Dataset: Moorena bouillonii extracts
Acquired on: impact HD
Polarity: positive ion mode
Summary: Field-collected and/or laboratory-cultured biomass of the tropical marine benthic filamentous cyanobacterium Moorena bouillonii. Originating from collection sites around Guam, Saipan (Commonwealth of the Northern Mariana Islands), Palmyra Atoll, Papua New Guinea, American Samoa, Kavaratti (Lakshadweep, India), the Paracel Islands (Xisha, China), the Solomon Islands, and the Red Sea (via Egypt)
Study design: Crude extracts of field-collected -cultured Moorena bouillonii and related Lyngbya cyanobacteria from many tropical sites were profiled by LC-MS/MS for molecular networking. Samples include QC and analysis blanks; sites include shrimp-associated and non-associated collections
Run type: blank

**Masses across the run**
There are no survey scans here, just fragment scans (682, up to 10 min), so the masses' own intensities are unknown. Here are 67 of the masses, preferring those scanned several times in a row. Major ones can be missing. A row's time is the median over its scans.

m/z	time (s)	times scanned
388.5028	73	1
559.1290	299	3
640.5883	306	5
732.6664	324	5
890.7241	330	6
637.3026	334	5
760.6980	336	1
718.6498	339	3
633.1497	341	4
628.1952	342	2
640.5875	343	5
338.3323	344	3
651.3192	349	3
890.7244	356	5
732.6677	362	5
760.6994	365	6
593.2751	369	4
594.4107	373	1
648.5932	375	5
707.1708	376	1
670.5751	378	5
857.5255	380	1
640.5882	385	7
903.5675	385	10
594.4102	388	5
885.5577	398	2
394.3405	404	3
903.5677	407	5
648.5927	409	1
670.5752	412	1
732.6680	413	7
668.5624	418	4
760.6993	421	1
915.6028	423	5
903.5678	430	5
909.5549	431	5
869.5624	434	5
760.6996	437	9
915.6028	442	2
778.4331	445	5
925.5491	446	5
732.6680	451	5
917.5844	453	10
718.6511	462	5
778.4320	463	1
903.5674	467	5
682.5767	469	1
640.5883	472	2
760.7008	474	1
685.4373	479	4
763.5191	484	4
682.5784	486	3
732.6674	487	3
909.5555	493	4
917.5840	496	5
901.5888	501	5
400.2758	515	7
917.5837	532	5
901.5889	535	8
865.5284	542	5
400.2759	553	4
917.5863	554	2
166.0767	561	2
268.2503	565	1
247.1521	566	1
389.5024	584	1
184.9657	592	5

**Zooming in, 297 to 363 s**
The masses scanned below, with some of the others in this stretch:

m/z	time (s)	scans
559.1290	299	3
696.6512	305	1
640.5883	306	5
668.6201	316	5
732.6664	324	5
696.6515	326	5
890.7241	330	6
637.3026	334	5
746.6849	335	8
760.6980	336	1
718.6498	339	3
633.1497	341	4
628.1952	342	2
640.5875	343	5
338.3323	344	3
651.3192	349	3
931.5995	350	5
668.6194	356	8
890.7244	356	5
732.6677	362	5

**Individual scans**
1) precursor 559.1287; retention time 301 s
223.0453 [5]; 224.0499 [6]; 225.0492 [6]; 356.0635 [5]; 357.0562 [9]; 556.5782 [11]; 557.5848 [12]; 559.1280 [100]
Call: Ion formula probably C26H25ClN6NaO3S+. This scan alone may not settle the call. (p = 0.66).
Peak assignments:
  223.0453 = C14H9NS+•
  559.1280 = precursor
Possible structures for C26H25ClN6O3S [M+Na]+ (probability):
  N#CCCN(C1CCCC1)S(=O)(=O)c1ccc(Nc2ncc3c(n2)-c2ccc(Cl)cc2NC(=O)C3)cc1, p=0.08
  [C-]#[N+]CCN(C1CCCC1)S(=O)(=O)c1ccc(Nc2ncc3c(n2)-c2ccc(Cl)cc2NC(=O)C3)cc1, p=0.03
  other, p=0.89

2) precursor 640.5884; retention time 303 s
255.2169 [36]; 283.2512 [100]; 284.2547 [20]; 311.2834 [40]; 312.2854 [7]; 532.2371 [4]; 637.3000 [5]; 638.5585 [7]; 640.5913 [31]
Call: Ion formula probably C39H78NO5+. (p = 0.69)

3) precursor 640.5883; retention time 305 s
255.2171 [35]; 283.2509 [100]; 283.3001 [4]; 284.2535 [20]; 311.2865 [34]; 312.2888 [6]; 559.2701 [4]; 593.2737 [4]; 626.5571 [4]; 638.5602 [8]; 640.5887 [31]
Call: Ion formula probably C39H78NO5+. (p = 0.69).
Peak assignments:
  283.3001 = C19H39O+
  640.5887 = precursor

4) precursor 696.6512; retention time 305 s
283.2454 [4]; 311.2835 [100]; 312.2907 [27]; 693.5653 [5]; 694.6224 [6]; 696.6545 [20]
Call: Ion formula probably C43H86NO5+. This scan alone may not settle the call.

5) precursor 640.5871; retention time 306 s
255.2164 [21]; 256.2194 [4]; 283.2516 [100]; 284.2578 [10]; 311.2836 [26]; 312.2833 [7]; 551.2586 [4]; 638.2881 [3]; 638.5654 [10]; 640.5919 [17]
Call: Ion formula probably C39H78NO5+. (p = 0.69)

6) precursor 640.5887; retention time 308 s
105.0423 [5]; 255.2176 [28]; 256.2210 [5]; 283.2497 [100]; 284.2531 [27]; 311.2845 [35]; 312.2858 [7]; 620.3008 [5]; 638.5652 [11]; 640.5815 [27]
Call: Ion formula probably C39H78NO5+.

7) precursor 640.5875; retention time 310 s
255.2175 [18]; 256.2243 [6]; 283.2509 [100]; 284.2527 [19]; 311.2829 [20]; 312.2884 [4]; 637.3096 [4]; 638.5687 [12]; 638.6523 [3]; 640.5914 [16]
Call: Ion formula probably C39H78NO5+. (p = 0.69)

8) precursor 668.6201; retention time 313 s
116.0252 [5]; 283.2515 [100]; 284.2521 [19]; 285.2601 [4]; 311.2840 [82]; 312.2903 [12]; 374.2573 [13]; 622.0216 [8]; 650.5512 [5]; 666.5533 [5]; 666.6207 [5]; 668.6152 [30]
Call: Ion formula probably C41H82NO5+. This spectrum alone may not be enough to confirm it.

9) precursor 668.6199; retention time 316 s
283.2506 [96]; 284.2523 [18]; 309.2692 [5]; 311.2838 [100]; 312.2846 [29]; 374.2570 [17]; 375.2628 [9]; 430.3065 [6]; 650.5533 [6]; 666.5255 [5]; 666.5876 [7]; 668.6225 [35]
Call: Ion formula probably C41H82NO5+. This spectrum alone may not be enough to confirm it.

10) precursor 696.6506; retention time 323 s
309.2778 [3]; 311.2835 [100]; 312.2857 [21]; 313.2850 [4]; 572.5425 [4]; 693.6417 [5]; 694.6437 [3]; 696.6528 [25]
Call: Ion formula probably C43H86NO5+. This scan alone may not settle the call.

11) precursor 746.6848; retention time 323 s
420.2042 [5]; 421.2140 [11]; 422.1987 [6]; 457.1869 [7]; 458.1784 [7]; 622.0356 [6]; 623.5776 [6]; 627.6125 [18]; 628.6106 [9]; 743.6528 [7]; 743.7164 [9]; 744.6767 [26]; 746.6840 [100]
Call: Ion formula probably C51H88NO2+. This scan alone may not settle the call.

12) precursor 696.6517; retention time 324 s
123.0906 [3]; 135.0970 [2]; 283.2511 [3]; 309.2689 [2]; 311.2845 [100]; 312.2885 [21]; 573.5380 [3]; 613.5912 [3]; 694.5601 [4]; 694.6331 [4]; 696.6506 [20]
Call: Ion formula probably C43H86NO5+. This scan alone may not settle the call.

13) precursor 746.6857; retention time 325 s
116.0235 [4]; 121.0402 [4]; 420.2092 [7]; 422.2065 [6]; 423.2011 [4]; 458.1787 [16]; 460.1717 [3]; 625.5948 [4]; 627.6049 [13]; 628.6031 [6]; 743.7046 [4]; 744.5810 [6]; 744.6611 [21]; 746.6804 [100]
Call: Ion formula probably C51H88NO2+. This scan alone may not settle the call.

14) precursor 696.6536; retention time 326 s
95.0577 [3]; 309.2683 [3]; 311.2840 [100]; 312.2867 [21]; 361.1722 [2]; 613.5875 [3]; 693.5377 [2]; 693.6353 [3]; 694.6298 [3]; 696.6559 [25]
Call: Ion formula probably C43H86NO5+. This scan alone may not settle the call.

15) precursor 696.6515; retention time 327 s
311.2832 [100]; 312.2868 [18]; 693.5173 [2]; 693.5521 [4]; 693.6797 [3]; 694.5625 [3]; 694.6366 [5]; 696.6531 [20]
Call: Ion formula probably C43H86NO5+. This scan alone may not settle the call.

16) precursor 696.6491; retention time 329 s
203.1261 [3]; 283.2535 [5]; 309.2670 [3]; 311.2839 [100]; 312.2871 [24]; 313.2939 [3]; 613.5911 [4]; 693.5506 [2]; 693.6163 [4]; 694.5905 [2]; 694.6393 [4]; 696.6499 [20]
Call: Ion formula probably C43H86NO5+. This scan alone may not settle the call.

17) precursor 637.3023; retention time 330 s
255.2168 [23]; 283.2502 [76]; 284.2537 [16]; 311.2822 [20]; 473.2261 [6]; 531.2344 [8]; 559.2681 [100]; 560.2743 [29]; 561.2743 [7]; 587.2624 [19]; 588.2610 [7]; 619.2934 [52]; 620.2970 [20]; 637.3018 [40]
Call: Likely formula C37H40N4O6 ([M+H]+, ion C37H41N4O6+).

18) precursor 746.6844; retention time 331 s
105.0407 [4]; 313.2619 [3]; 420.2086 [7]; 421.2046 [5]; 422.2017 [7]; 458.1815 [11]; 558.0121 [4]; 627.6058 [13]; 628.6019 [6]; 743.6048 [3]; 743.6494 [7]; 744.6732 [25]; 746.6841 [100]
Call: Ion formula probably C51H88NO2+. This scan alone may not settle the call.

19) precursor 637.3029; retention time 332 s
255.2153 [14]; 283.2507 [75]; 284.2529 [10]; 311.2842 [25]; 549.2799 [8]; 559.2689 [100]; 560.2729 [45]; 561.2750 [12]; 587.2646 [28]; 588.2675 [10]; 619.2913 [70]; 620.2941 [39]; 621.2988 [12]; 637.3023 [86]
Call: Likely formula C37H40N4O6 ([M+H]+, ion C37H41N4O6+).

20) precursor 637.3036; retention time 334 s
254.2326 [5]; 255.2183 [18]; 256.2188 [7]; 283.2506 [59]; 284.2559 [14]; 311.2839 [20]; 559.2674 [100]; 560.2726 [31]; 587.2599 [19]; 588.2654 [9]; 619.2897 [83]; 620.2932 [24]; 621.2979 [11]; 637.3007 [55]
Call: Likely formula C37H40N4O6 ([M+H]+, ion C37H41N4O6+). (p = 0.85).
Peak assignments:
  255.2183 = C13H27N4O+
  559.2674 = C32H37N3O6+•
  619.2897 = C37H39N4O5+
  637.3007 = precursor

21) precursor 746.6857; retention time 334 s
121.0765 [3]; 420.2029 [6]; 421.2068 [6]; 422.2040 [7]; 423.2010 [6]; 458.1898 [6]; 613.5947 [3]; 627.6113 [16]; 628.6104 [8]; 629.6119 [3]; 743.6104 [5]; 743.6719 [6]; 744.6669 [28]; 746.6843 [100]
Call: Ion formula probably C51H88NO2+. This scan alone may not settle the call.

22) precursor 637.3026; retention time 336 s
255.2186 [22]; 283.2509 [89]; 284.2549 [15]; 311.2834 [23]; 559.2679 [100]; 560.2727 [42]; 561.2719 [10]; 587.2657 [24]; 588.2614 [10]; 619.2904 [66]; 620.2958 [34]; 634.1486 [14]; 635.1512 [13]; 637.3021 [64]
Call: Likely formula C37H40N4O6 ([M+H]+, ion C37H41N4O6+).

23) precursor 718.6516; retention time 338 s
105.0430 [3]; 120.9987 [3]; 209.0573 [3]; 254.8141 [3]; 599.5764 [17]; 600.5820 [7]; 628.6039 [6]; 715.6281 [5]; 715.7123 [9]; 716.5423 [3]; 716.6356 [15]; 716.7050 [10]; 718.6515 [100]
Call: Ion formula probably C49H84NO2+.

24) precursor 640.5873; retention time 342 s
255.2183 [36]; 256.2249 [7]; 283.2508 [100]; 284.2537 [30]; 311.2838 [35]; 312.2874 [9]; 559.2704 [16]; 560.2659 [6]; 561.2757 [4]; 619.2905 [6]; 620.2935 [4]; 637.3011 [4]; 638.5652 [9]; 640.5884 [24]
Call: Ion formula probably C39H78NO5+.

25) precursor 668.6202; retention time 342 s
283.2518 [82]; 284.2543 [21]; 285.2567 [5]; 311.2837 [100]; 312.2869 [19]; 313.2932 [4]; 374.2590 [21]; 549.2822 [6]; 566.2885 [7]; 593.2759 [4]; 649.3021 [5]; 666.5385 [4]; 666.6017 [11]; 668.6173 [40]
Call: Ion formula probably C41H82NO5+. This spectrum alone may not be enough to confirm it.

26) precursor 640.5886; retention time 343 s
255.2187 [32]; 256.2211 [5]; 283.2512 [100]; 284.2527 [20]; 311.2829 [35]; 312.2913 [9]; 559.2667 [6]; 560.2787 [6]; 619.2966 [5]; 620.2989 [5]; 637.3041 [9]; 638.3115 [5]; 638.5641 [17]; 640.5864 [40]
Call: Ion formula probably C39H78NO5+. (p = 0.69)

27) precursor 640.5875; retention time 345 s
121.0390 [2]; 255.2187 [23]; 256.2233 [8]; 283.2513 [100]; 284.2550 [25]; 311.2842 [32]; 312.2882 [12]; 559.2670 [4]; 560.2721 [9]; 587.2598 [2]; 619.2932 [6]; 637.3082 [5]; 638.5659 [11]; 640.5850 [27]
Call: Ion formula probably C39H78NO5+. (p = 0.69)

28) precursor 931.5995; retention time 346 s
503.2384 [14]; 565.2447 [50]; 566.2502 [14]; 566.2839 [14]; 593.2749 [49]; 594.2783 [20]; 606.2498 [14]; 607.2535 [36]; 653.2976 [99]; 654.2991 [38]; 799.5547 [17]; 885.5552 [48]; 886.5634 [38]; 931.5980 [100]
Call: Mass differences fit C2H6O to 885.5552, C5H8O4 to 799.5547. No confident formula. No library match.

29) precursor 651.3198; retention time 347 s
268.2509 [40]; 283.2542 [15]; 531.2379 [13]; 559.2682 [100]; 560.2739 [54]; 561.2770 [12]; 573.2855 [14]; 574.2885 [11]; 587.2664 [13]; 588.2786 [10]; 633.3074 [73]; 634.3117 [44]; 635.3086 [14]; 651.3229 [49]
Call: Likely formula C38H42N4O6 ([M+H]+, ion C38H43N4O6+). (p = 0.89).
Peak assignments:
  531.2379 = C33H31N4O3+
  560.2739 = C32H38N3O6+
  573.2855 = C36H37N4O3+
  587.2664 = C36H35N4O4+
  633.3074 = C38H41N4O5+
  651.3229 = precursor

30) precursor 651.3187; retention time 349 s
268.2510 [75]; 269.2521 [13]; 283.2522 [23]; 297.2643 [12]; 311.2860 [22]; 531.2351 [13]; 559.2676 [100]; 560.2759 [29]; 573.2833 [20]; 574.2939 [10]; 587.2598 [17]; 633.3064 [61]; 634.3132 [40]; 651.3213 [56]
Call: Likely formula C38H42N4O6 ([M+H]+, ion C38H43N4O6+). (p = 0.89).
Peak assignments:
  531.2351 = C30H33N3O6+•
  559.2676 = C32H37N3O6+•
  560.2759 = C32H38N3O6+
  573.2833 = C33H39N3O6+•
  633.3064 = C38H41N4O5+
  634.3132 = C38H42N4O5+•
  651.3213 = precursor

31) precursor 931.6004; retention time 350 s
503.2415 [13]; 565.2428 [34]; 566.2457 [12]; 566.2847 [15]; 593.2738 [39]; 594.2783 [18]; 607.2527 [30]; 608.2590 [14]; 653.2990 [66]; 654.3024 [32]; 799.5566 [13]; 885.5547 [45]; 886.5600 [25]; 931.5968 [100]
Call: Mass differences fit C2H6O to 885.5547, C5H8O4 to 799.5566. No confident formula. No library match.

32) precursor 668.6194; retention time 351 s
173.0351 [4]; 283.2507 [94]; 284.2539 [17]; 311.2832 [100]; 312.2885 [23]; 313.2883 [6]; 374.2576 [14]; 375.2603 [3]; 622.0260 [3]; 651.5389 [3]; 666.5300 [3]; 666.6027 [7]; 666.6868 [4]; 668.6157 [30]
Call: Ion formula probably C41H82NO5+. This spectrum alone may not be enough to confirm it.

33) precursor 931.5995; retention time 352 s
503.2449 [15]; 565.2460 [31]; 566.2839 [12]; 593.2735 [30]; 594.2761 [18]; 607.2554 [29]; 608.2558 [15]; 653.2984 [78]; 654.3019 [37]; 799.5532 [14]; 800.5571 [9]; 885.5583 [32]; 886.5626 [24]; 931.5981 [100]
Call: Mass differences fit C2H6O to 885.5583, C5H8O4 to 799.5532. No confident formula. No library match.

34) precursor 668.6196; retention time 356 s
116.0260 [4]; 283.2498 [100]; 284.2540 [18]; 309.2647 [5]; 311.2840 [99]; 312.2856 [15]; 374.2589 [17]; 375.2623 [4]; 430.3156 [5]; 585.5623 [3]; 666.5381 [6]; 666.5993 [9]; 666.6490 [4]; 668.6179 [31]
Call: Ion formula probably C41H82NO5+. This spectrum alone may not be enough to confirm it.

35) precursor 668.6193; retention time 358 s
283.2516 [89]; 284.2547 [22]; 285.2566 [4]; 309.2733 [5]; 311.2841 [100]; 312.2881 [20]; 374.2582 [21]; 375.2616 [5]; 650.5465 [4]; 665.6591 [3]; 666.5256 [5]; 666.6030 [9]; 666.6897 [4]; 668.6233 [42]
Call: Ion formula probably C41H82NO5+. This spectrum alone may not be enough to confirm it.

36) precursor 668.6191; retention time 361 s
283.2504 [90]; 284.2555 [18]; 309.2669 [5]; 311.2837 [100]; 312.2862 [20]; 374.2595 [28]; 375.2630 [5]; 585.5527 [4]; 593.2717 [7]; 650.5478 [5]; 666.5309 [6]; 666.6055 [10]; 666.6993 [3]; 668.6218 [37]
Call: Ion formula probably C41H82NO5+. This spectrum alone may not be enough to confirm it.

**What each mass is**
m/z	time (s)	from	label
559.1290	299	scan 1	tentatively C26H25ClN6NaO3S+
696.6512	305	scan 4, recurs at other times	tentatively C43H86NO5+ (perhaps background, or a peak's tail)
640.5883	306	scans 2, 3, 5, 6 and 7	tentatively C39H78NO5+
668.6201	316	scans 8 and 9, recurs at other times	tentatively C41H82NO5+ (perhaps background, or a peak's tail)
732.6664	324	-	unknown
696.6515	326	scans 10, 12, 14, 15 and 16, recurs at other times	tentatively C43H86NO5+ (perhaps background, or a peak's tail)
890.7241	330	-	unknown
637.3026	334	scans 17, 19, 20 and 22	probably C37H40N4O6 [M+H]+
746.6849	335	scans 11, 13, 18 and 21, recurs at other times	tentatively C51H88NO2+ (perhaps background, or a peak's tail)
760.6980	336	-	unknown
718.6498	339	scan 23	tentatively C49H84NO2+
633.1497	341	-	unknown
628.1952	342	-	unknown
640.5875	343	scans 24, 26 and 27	tentatively C39H78NO5+
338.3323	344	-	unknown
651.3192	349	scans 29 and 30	probably C38H42N4O6 [M+H]+
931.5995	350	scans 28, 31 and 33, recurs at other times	unknown (perhaps background, or a peak's tail)
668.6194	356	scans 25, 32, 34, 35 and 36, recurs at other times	tentatively C41H82NO5+ (perhaps background, or a peak's tail)
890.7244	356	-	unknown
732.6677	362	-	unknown